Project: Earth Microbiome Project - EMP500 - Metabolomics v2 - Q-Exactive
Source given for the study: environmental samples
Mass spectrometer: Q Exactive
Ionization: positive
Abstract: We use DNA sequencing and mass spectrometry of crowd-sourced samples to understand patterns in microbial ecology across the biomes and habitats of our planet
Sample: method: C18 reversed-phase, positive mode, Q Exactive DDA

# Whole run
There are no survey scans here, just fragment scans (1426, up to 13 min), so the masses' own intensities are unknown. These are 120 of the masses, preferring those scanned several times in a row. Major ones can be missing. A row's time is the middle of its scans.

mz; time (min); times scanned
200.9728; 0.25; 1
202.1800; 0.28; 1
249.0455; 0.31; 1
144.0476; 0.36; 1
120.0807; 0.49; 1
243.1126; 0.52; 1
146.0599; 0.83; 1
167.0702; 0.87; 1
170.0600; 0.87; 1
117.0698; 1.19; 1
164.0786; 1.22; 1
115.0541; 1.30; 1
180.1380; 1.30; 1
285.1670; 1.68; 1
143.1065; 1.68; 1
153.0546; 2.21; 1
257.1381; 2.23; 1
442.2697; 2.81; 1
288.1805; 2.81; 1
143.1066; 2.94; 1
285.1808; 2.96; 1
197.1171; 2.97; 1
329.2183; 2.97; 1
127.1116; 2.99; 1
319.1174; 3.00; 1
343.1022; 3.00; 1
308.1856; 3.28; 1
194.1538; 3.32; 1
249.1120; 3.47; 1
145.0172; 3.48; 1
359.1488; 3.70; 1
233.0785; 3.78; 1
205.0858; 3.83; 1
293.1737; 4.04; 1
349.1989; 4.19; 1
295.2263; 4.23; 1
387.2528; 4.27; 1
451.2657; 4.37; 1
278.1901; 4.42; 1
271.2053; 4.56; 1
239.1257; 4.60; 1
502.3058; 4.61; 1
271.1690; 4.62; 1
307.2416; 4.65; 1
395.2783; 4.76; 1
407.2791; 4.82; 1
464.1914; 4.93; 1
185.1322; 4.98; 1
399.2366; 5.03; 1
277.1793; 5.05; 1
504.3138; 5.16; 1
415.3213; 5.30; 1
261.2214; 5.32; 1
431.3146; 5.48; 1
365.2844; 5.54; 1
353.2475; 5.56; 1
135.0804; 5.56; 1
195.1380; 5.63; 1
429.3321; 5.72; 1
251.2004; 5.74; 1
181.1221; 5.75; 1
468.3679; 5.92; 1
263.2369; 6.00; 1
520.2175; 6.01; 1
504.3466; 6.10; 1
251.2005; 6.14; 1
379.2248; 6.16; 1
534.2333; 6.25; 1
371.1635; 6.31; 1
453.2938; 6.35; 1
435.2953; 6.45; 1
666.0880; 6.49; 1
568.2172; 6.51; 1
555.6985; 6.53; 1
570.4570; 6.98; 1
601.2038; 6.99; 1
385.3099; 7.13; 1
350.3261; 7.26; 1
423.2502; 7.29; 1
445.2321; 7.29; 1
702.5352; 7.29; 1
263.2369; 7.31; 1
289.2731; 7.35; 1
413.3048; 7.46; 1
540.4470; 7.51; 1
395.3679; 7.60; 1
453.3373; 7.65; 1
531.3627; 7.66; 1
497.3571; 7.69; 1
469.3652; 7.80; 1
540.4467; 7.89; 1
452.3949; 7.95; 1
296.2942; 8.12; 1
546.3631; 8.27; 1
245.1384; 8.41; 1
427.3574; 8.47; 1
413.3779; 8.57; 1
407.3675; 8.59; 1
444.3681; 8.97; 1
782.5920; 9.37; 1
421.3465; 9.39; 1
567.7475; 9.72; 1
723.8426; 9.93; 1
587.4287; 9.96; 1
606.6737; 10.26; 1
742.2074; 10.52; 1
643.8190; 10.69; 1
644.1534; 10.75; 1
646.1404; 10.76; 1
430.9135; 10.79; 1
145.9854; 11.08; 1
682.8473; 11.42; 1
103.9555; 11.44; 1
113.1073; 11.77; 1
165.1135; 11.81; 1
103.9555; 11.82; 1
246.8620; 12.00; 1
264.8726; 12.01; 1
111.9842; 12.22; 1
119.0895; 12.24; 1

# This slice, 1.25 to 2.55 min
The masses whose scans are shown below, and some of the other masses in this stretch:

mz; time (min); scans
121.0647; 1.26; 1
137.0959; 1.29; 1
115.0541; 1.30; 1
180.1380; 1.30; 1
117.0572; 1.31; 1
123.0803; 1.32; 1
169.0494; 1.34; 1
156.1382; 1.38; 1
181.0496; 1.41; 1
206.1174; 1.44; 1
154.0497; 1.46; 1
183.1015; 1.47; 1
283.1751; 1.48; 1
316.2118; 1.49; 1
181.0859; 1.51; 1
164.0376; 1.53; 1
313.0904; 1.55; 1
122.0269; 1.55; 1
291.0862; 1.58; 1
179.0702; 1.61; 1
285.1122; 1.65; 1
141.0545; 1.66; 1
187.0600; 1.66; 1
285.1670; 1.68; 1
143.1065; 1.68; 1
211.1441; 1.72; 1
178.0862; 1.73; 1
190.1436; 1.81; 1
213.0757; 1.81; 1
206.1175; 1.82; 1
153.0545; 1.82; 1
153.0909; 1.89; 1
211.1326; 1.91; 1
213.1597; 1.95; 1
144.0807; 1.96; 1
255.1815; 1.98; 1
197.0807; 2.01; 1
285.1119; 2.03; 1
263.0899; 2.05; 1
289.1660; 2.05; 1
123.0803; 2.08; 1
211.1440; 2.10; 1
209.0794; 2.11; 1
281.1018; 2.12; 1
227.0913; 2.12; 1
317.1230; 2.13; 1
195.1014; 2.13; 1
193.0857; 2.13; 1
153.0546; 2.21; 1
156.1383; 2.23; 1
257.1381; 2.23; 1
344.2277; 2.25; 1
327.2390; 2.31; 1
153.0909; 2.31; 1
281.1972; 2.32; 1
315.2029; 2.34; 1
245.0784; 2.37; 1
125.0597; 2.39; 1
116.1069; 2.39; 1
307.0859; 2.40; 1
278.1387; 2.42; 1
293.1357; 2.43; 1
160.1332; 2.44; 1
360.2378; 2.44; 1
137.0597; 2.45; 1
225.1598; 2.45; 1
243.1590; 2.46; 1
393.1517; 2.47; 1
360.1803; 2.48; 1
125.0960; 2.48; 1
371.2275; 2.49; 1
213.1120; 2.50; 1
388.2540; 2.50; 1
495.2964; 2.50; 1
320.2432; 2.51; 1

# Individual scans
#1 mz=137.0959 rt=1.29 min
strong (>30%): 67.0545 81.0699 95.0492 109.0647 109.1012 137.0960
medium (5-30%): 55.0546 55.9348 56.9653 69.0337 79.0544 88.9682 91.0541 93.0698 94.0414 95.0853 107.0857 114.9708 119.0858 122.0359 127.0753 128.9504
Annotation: The ion is C9H13O+.
Assigned peaks:
  137.0960: C9H13O+ precursor
  119.0858: C9H11+ (H2O lost)
  109.1012: C8H13+ (CO lost)
  109.0647: C7H9O+ (C2H4 lost)
  107.0857: C8H11+ (CH2O lost)
  95.0853: C7H11+ (C2H2O lost)
  95.0492: C6H7O+ (C3H6 lost)
  94.0414: C6H6O+•
  93.0698: C7H9+ (C2H4O lost)
  91.0541: C7H7+ (C2H6O lost)
  81.0699: C6H9+ (C3H4O lost)
  79.0544: C6H7+ (C3H6O lost)
  69.0337: C4H5O+ (C5H8 lost)
  67.0545: C5H7+ (C4H6O lost)
  55.0546: C4H7+ (C5H6O lost)

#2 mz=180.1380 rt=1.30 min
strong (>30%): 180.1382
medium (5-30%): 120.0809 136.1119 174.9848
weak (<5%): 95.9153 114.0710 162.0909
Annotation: The ion is C11H18NO+.
Assigned peaks:
  180.1382: C11H18NO+ precursor
  136.1119: C9H14N+ (C2H4O lost)
  120.0809: C8H10N+ (C3H8O lost)

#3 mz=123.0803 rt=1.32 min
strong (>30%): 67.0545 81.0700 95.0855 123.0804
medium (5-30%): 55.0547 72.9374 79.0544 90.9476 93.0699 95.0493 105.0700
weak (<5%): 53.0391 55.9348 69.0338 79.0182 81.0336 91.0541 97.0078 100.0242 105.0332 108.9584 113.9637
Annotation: The ion is C8H11O+.
Assigned peaks:
  123.0804: C8H11O+ precursor
  105.0700: C8H9+ (H2O lost)
  95.0855: C7H11+ (CO lost)
  95.0493: C6H7O+ (C2H4 lost)
  93.0699: C7H9+ (CH2O lost)
  81.0700: C6H9+ (C2H2O lost)
  81.0336: C5H5O+ (C3H6 lost)
  79.0544: C6H7+ (C2H4O lost)
  69.0338: C4H5O+ (C4H6 lost)
  67.0545: C5H7+ (C3H4O lost)
  55.0547: C4H7+ (C4H4O lost)
  53.0391: C4H5+ (C4H6O lost)

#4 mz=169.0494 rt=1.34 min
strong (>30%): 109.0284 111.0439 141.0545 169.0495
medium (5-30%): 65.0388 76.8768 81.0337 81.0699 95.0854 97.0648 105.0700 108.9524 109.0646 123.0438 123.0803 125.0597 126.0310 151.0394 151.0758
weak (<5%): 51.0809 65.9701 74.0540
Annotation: The ion is C8H9O4+.
Assigned peaks:
  169.0495: C8H9O4+ precursor
  151.0394: C8H7O3+ (H2O lost)
  141.0545: C7H9O3+ (CO lost)
  126.0310: C6H6O3+•
  125.0597: C7H9O2+ (CO2 lost)
  123.0438: C7H7O2+ (CH2O2 lost)
  111.0439: C6H7O2+ (C2H2O2 lost)
  109.0284: C6H5O2+ (C2H4O2 lost)
  97.0648: C6H9O+ (C2O3 lost)
  81.0699: C6H9+ (C2O4 lost)
  81.0337: C5H5O+ (C3H4O3 lost)
  65.0388: C5H5+ (C3H4O4 lost)

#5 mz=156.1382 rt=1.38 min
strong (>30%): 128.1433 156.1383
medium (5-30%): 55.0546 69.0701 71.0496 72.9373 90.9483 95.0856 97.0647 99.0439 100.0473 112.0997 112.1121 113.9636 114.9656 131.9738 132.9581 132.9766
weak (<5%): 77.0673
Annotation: The ion is C9H18NO+.
Assigned peaks:
  156.1383: C9H18NO+ precursor
  128.1433: C8H18N+ (CO lost)
  112.1121: C7H14N+ (C2H4O lost)
  97.0647: C6H9O+ (C3H9N lost)
  95.0856: C7H11+ (C2H7NO lost)
  71.0496: C4H7O+ (C5H11N lost)
  69.0701: C5H9+ (C4H9NO lost)
  55.0546: C4H7+ (C5H11NO lost)

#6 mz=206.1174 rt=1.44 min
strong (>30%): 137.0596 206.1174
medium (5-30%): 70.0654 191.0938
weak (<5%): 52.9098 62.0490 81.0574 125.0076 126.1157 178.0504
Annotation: The ion is C12H16NO2+.
Assigned peaks:
  206.1174: C12H16NO2+ precursor
  191.0938: C11H13NO2+•
  137.0596: C8H9O2+ (C4H7N lost)
  70.0654: C4H8N+ (C8H8O2 lost)

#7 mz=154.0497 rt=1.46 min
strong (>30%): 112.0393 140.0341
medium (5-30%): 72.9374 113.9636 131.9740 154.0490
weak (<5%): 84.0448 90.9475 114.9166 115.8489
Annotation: Ion C7H8NO3+, likely [M+H]+ of C7H7NO3; structure open.
Assigned peaks:
  154.0490: C7H8NO3+ precursor
  140.0341: C6H6NO3+ (CH2 lost)
  112.0393: C5H6NO2+ (C2H2O lost)

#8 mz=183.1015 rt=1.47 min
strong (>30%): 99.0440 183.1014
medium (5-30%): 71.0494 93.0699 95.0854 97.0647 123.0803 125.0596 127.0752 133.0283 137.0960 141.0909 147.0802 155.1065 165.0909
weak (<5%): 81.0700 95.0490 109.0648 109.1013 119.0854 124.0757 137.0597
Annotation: The ion is C10H15O3+.
Assigned peaks:
  183.1014: C10H15O3+ precursor
  165.0909: C10H13O2+ (H2O lost)
  155.1065: C9H15O2+ (CO lost)
  147.0802: C10H11O+ (2 H2O lost)
  141.0909: C8H13O2+ (C2H2O lost)
  137.0960: C9H13O+ (CH2O2 lost)
  127.0752: C7H11O2+ (C3H4O lost)
  125.0596: C7H9O2+ (C3H6O lost)
  123.0803: C8H11O+ (C2H4O2 lost)
  119.0854: C9H11+ (CH2O2 + H2O lost)
  99.0440: C5H7O2+ (C5H8O lost)
  97.0647: C6H9O+ (C4H6O2 lost)
  95.0854: C7H11+ (C3H4O3 lost)
  93.0699: C7H9+ (C3H6O3 lost)
  81.0700: C6H9+ (C4H6O3 lost)
  71.0494: C4H7O+ (C6H8O2 lost)

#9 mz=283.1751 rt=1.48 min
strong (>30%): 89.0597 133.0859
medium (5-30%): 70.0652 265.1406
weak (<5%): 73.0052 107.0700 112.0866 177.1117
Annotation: Hexaethylene glycol, OCCOCCOCCOCCOCCOCCO; C12H26O7, [M+H]+. No standard was run. Class: Organooxygen compounds.
Assigned peaks:
  177.1117: C8H17O4+ (piece *CCOCCOCCOCCO)
  133.0859: C6H13O3+ (piece *CCOCCOCCO)
  107.0700: C4H11O3+ (piece *OCCOCCO)
  89.0597: C4H9O2+ (piece *CCOCCO)
Ranked candidates for C12H26O7 [M+H]+:
  0.93 Hexaethylene glycol, OCCOCCOCCOCCOCCOCCO
  0.07 not listed

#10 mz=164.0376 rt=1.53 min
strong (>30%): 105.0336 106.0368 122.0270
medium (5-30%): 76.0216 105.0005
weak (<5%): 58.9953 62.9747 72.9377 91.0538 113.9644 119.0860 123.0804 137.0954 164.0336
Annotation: Ion C5H10NO3S+, likely [M+H]+ of C5H9NO3S; structure open. Some main peaks are unassigned, so the spectrum may be mixed.

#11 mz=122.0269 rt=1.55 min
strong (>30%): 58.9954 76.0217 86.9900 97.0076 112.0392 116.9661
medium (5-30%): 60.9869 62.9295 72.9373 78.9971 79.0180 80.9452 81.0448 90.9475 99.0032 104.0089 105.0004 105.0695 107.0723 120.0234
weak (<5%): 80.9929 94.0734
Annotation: Neutral losses: NH3 to 105.0004, H2O + NH3 to 86.9900, CH2O2 to 76.0217. Formula: undetermined. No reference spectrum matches.

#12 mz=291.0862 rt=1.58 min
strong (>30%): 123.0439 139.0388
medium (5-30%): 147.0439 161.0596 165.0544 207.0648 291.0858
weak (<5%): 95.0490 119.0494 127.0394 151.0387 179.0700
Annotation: Putatively epicatechin (C15H14O6, [M+H]+): C1c2c(O)cc(O)cc2OC(c2ccc(O)c(O)c2)C1O Alternative with the same formula: 3`,4,4`,5,7-Pentahydroxyflavan (Oc1cc(O)c2c(c1)OC(c1ccc(O)c(O)c1)CC2O). (Flavonoids).
Assigned peaks:
  291.0858: C15H15O6+ precursor
  207.0648: C11H11O4+ (C4H4O2 lost)
  179.0700: C10H11O3+ (C5H4O3 lost)
  165.0544: C9H9O3+ (C6H6O3 lost)
  161.0596: C10H9O2+ (C5H6O4 lost)
  151.0387: C8H7O3+ (C7H8O3 lost)
  147.0439: C9H7O2+ (C6H8O4 lost)
  139.0388: C7H7O3+ (C8H8O3 lost)
  123.0439: C7H7O2+ (C8H8O4 lost)
  119.0494: C8H7O+ (C7H8O5 lost)
  95.0490: C6H7O+ (C9H8O5 lost)

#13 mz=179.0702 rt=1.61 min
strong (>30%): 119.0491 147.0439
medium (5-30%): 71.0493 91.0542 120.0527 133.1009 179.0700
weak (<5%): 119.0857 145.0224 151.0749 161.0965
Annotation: The ion is C10H11O3+. Class: Cinnamic acids and derivatives.
Assigned peaks:
  179.0700: C10H11O3+ precursor
  151.0749: C9H11O2+ (CO lost)
  147.0439: C9H7O2+ (CH4O lost)
  119.0491: C8H7O+ (C2H4O2 lost)
  91.0542: C7H7+ (C3H4O3 lost)
  71.0493: C4H7O+ (C6H4O2 lost)

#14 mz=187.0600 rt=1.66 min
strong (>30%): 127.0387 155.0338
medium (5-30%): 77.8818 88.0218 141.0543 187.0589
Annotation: Ion C8H11O5+, likely [M+H]+ of C8H10O5; structure open.
Assigned peaks:
  187.0589: C8H11O5+ precursor
  155.0338: C7H7O4+ (CH4O lost)
  141.0543: C7H9O3+ (CH2O2 lost)
  127.0387: C6H7O3+ (C2H4O2 lost)
Ranked candidates for C8H10O5 [M+H]+:
  0.08 5,6-dimethoxybenzene-1,2,4-triol, COc1c(O)cc(O)c(O)c1OC
  0.07 3,6-dimethoxybenzene-1,2,4-triol, COc1cc(O)c(OC)c(O)c1O (in silico)
  0.04 2,4-dimethoxybenzene-1,3,5-triol, COc1c(O)cc(O)c(OC)c1O
  0.04 4R-Talactone B, COC(=O)CC1=C(O)C(=O)OC1C
  0.77 not listed

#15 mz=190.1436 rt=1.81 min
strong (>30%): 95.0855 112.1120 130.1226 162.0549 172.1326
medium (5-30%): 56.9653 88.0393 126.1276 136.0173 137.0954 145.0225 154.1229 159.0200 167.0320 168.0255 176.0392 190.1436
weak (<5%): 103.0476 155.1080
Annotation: Ion C9H20NO3+, likely [M+H]+ of C9H19NO3; structure open. Class: Carboxylic acids and derivatives.
Assigned peaks:
  190.1436: C9H20NO3+ precursor
  172.1326: C9H18NO2+ (H2O lost)
  154.1229: C9H16NO+ (2 H2O lost)
  137.0954: C9H13O+ (2 H2O + NH3 lost)
  130.1226: C7H16NO+ (C2H4O2 lost)
  126.1276: C8H16N+ (CH2O2 + H2O lost)
  112.1120: C7H14N+ (C2H6O3 lost)
  95.0855: C7H11+
  88.0393: C3H6NO2+ (C6H14O lost)
Ranked candidates for C9H19NO3 [M+H]+:
  0.12 CCCCCC(O)C(N)CC(=O)O (in silico)
  0.05 CCCCC(O)CC(N)CC(=O)O (in silico)
  0.83 not listed

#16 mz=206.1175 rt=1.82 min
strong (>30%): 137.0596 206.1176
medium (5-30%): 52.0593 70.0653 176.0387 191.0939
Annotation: The ion is C12H16NO2+.
Assigned peaks:
  206.1176: C12H16NO2+ precursor
  191.0939: C11H13NO2+•
  137.0596: C8H9O2+ (C4H7N lost)
  70.0653: C4H8N+ (C8H8O2 lost)

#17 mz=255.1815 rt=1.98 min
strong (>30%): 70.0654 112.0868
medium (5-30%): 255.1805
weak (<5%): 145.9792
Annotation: The ion is C12H23N4O2+. Another ion of the same compound would help confirm this.
Assigned peaks:
  255.1805: C12H23N4O2+ precursor
  112.0868: C5H10N3+ (C7H13NO2 lost)
  70.0654: C4H8N+ (C8H15N3O2 lost)

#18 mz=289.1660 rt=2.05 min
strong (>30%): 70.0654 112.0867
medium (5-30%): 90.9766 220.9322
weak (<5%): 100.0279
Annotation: By mass alone: 112.0867 C5H10N3+, 70.0654 C4H8N+. Tentative formulas, best first: C15H21N4O2+, score 0.21. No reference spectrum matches.

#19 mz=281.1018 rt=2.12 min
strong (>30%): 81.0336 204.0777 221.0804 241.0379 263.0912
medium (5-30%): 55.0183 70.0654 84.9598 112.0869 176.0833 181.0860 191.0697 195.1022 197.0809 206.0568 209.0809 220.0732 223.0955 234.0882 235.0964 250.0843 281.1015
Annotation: Ion C14H17O6+; neutral C14H16O6, RDBE 7; structure open.
Assigned peaks:
  281.1015: C14H17O6+ precursor
  263.0912: C14H15O5+ (H2O lost)
  250.0843: C13H14O5+•
  235.0964: C13H15O4+ (CH2O2 lost)
  234.0882: C13H14O4+•
  223.0955: C12H15O4+ (C2H2O2 lost)
  221.0804: C12H13O4+ (C2H4O2 lost)
  220.0732: C12H12O4+•
  209.0809: C11H13O4+ (C3H4O2 lost)
  206.0568: C11H10O4+•
  204.0777: C12H12O3+•
  197.0809: C10H13O4+ (C4H4O2 lost)
  195.1022: C11H15O3+ (C3H2O3 lost)
  191.0697: C11H11O3+ (C3H6O3 lost)
  181.0860: C10H13O3+ (C4H4O3 lost)
  176.0833: C11H12O2+•
  81.0336: C5H5O+
  55.0183: C3H3O+

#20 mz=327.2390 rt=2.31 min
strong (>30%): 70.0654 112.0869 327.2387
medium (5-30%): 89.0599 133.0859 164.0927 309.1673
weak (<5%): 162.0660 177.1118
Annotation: Tentative formulas, best first: C16H31N4O3+, score 0.72. Top candidate: [M+H]+ of C16H30N4O3. If C16H31N4O3+: fragments: 112.0869 C5H10N3+, 70.0654 C4H8N+. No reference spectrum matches.

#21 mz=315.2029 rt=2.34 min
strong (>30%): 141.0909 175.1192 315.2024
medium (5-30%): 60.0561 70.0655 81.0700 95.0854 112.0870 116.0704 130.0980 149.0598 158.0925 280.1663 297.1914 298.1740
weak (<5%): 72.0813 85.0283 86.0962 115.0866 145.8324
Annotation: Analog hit: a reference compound | CCCC=CC(=O)NC(CCCNC(=N)N)C(=O)O | [M+H]+ | delta +44.0262 | +C2H4O. That gives C14H26N4O4 ([M+H]+). Treat the relationship as a lead only.
Assigned peaks:
  315.2024: C14H27N4O4+ precursor
  297.1914: C14H25N4O3+ (H2O lost)
  175.1192: C6H15N4O2+ (C8H12O2 lost)
  158.0925: C6H12N3O2+ (C8H15NO2 lost)
  141.0909: C8H13O2+ (C6H14N4O2 lost)
  130.0980: C5H12N3O+ (C9H15NO3 lost)
  116.0704: C5H10NO2+ (C9H17N3O2 lost)
  115.0866: C5H11N2O+
  112.0870: C5H10N3+
  86.0962: C5H12N+
  72.0813: C4H10N+
  70.0655: C4H8N+

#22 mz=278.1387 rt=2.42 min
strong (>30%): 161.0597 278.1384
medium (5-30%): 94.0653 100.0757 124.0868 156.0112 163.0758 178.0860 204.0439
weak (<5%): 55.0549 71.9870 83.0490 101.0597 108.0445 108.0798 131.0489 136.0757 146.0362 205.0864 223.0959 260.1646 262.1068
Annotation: Ion formula probably C15H20NO4+.
Assigned peaks:
  278.1384: C15H20NO4+ precursor
  262.1068: C14H16NO4+ (CH4 lost)
  223.0959: C12H15O4+ (C3H5N lost)
  205.0864: C12H13O3+ (C3H7NO lost)
  178.0860: C10H12NO2+ (C5H8O2 lost)
  163.0758: C10H11O2+ (C5H9NO2 lost)
  161.0597: C10H9O2+ (C5H11NO2 lost)
  136.0757: C8H10NO+ (C7H10O3 lost)
  131.0489: C9H7O+ (C6H13NO3 lost)
  108.0798: C7H10N+ (C8H10O4 lost)
  108.0445: C6H6NO+ (C9H14O3 lost)
  101.0597: C5H9O2+ (C10H11NO2 lost)
  100.0757: C5H10NO+ (C10H10O3 lost)
  94.0653: C6H8N+ (C9H12O4 lost)
  83.0490: C5H7O+ (C10H13NO3 lost)
  55.0549: C4H7+

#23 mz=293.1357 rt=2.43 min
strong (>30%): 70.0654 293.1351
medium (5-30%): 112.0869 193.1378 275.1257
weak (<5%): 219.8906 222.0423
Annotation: Formula only (level 4): C12H16N6O3, [M+H]+.
Assigned peaks:
  293.1351: C12H17N6O3+ precursor
  275.1257: C12H15N6O2+ (H2O lost)
  112.0869: C5H10N3+ (C7H7N3O3 lost)
  70.0654: C4H8N+

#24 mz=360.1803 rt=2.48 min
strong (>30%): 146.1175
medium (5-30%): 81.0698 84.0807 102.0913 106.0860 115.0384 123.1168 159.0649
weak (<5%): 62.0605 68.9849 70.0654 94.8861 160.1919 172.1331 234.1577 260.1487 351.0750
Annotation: Ion formula probably C20H26NO5+.
Assigned peaks:
  260.1487: C12H22NO5+ (C8H4 lost)
  172.1331: C9H18NO2+ (C11H8O3 lost)
  159.0649: C7H11O4+
  146.1175: C7H16NO2+
  123.1168: C9H15+
  115.0384: C5H7O3+
  106.0860: C4H12NO2+
  102.0913: C5H12NO+
  84.0807: C5H10N+
  81.0698: C6H9+

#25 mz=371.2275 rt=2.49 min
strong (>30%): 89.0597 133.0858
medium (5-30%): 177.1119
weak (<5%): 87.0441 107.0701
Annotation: The ion is C16H35O9+. Class: Organooxygen compounds.
Assigned peaks:
  177.1119: C8H17O4+ (C8H18O5 lost)
  133.0858: C6H13O3+
  89.0597: C4H9O2+

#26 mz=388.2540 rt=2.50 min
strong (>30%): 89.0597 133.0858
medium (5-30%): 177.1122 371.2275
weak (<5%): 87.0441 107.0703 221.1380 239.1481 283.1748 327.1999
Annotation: Octaethylene glycol, OCCOCCOCCOCCOCCOCCOCCOCCO; C16H34O9, [M+NH4]+. No standard was run. Class: Organooxygen compounds.
Assigned peaks:
  371.2275: C16H35O9+ (NH3 lost)
  177.1122: C8H17O4+ (piece *CCOCCOCCOCCO)
  133.0858: C6H13O3+ (piece *CCOCCOCCO)
  89.0597: C4H9O2+ (piece *CCOCCO)
  87.0441: C4H7O2+
Ranked candidates for C16H34O9 [M+NH4]+:
  0.90 Octaethylene glycol, OCCOCCOCCOCCOCCOCCOCCOCCO
  0.10 not listed

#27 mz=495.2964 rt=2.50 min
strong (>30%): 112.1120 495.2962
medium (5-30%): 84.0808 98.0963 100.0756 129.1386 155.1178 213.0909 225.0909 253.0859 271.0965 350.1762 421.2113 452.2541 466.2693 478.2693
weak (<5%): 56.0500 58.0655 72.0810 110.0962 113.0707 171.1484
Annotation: Ion C28H39N4O4+, likely [M+H]+ of C28H38N4O4; structure open. Class: Macrolactams.
Assigned peaks:
  495.2962: C28H39N4O4+ precursor
  478.2693: C28H36N3O4+ (NH3 lost)
  466.2693: C27H36N3O4+ (CH3N lost)
  452.2541: C26H34N3O4+ (C2H5N lost)
  421.2113: C25H29N2O4+ (C3H10N2 lost)
  350.1762: C22H24NO3+ (C6H15N3O lost)
  271.0965: C16H15O4+
  253.0859: C16H13O3+
  225.0909: C15H13O2+
  213.0909: C14H13O2+
  171.1484: C9H19N2O+
  155.1178: C8H15N2O+
  129.1386: C7H17N2+
  113.0707: C5H9N2O+
  112.1120: C7H14N+
  110.0962: C7H12N+
  100.0756: C5H10NO+
  98.0963: C6H12N+
  84.0808: C5H10N+
  72.0810: C4H10N+
  58.0655: C3H8N+
  56.0500: C3H6N+
Ranked candidates for C28H38N4O4 [M+H]+:
  0.18 O=C1CC2NCCCNCCCCN(CCCN1)C(=O)CCc1ccc(O)c(c1)Oc1ccc2cc1 (in silico)
  0.82 not listed

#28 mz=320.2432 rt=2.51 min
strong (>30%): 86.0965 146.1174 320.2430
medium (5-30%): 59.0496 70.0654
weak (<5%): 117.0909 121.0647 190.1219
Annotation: Ion formula probably C16H34NO5+. Another ion of the same compound would help confirm this.
Assigned peaks:
  320.2430: C16H34NO5+ precursor
  146.1174: C7H16NO2+ (C9H18O3 lost)
  86.0965: C5H12N+
  70.0654: C4H8N+
  59.0496: C3H7O+

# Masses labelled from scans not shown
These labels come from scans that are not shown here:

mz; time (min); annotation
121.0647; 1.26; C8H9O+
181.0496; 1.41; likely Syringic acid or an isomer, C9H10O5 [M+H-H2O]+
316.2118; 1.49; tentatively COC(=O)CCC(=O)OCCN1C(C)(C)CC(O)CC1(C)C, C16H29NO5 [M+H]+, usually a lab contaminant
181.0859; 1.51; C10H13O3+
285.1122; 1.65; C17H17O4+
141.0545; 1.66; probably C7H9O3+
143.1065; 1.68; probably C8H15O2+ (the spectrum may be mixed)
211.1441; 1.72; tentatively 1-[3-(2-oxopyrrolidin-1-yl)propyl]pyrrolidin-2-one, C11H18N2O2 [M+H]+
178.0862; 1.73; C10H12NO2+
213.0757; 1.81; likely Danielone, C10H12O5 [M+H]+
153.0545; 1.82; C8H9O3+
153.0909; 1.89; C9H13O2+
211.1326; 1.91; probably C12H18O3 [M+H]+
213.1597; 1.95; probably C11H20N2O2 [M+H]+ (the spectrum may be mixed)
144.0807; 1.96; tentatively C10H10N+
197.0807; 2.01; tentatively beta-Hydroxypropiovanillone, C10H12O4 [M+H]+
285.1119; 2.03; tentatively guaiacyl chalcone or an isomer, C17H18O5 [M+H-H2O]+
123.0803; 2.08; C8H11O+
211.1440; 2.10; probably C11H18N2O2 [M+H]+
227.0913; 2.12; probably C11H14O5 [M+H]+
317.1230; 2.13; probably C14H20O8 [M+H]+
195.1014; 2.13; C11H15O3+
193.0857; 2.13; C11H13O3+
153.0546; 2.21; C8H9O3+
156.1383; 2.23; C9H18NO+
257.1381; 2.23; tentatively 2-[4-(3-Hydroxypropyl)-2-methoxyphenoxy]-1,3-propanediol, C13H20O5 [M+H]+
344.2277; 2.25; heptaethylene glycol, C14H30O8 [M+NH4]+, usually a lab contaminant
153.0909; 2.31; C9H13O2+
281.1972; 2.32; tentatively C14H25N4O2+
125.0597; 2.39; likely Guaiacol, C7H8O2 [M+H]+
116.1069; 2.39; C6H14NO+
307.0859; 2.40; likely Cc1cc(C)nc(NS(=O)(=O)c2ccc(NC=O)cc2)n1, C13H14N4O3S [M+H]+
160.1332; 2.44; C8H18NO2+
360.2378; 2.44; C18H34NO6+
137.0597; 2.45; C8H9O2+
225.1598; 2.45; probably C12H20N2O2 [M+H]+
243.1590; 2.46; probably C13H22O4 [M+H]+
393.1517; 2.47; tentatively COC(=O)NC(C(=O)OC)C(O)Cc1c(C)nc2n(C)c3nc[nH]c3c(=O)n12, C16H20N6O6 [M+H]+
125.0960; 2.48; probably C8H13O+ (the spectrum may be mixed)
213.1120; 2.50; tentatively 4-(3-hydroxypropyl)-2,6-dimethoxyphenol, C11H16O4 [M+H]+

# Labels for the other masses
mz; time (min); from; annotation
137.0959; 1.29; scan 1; C9H13O+
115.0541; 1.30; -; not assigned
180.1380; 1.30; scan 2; C11H18NO+
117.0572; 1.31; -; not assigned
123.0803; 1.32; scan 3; C8H11O+
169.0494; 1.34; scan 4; C8H9O4+
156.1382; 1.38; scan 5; C9H18NO+
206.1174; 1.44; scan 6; C12H16NO2+
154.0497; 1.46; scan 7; probably C7H7NO3 [M+H]+
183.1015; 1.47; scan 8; C10H15O3+
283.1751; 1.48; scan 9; Hexaethylene glycol, C12H26O7 [M+H]+, usually a lab contaminant
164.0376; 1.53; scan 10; probably C5H9NO3S [M+H]+ (the spectrum may be mixed)
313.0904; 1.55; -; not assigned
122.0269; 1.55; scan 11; not assigned
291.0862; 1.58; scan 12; putatively epicatechin or an isomer, C15H14O6 [M+H]+
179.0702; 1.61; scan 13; C10H11O3+
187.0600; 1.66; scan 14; probably C8H10O5 [M+H]+
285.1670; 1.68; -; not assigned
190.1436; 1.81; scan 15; probably C9H19NO3 [M+H]+
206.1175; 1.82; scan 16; C12H16NO2+
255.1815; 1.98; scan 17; probably C12H23N4O2+
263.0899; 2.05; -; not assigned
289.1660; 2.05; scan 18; not assigned
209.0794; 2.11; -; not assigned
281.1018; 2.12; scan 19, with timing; probably [M+H-2H2O]+ of the molecule that gives 317.1230 (C14H20O8)
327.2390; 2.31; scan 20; not assigned
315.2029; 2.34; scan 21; probably C14H26N4O4 [M+H]+
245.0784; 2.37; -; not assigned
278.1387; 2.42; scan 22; tentatively C15H20NO4+
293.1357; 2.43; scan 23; probably C12H16N6O3 [M+H]+
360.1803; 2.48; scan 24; tentatively C20H26NO5+
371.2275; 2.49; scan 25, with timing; probably [M+H]+ of the molecule that gives 388.2540 (Octaethylene glycol), usually a lab contaminant
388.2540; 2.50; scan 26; Octaethylene glycol, C16H34O9 [M+NH4]+, usually a lab contaminant
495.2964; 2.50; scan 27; probably C28H38N4O4 [M+H]+
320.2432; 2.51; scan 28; tentatively C16H34NO5+

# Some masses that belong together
- At 2.13 min, 2 masses probably come from one molecule, C14H20O8: 317.1230 [M+H]+ and 281.1018 [M+H-2H2O]+.
- At 2.50 min, 2 masses probably come from one molecule, Octaethylene glycol (C16H34O9), usually a lab contaminant: 388.2540 [M+NH4]+ and 371.2275 [M+H]+.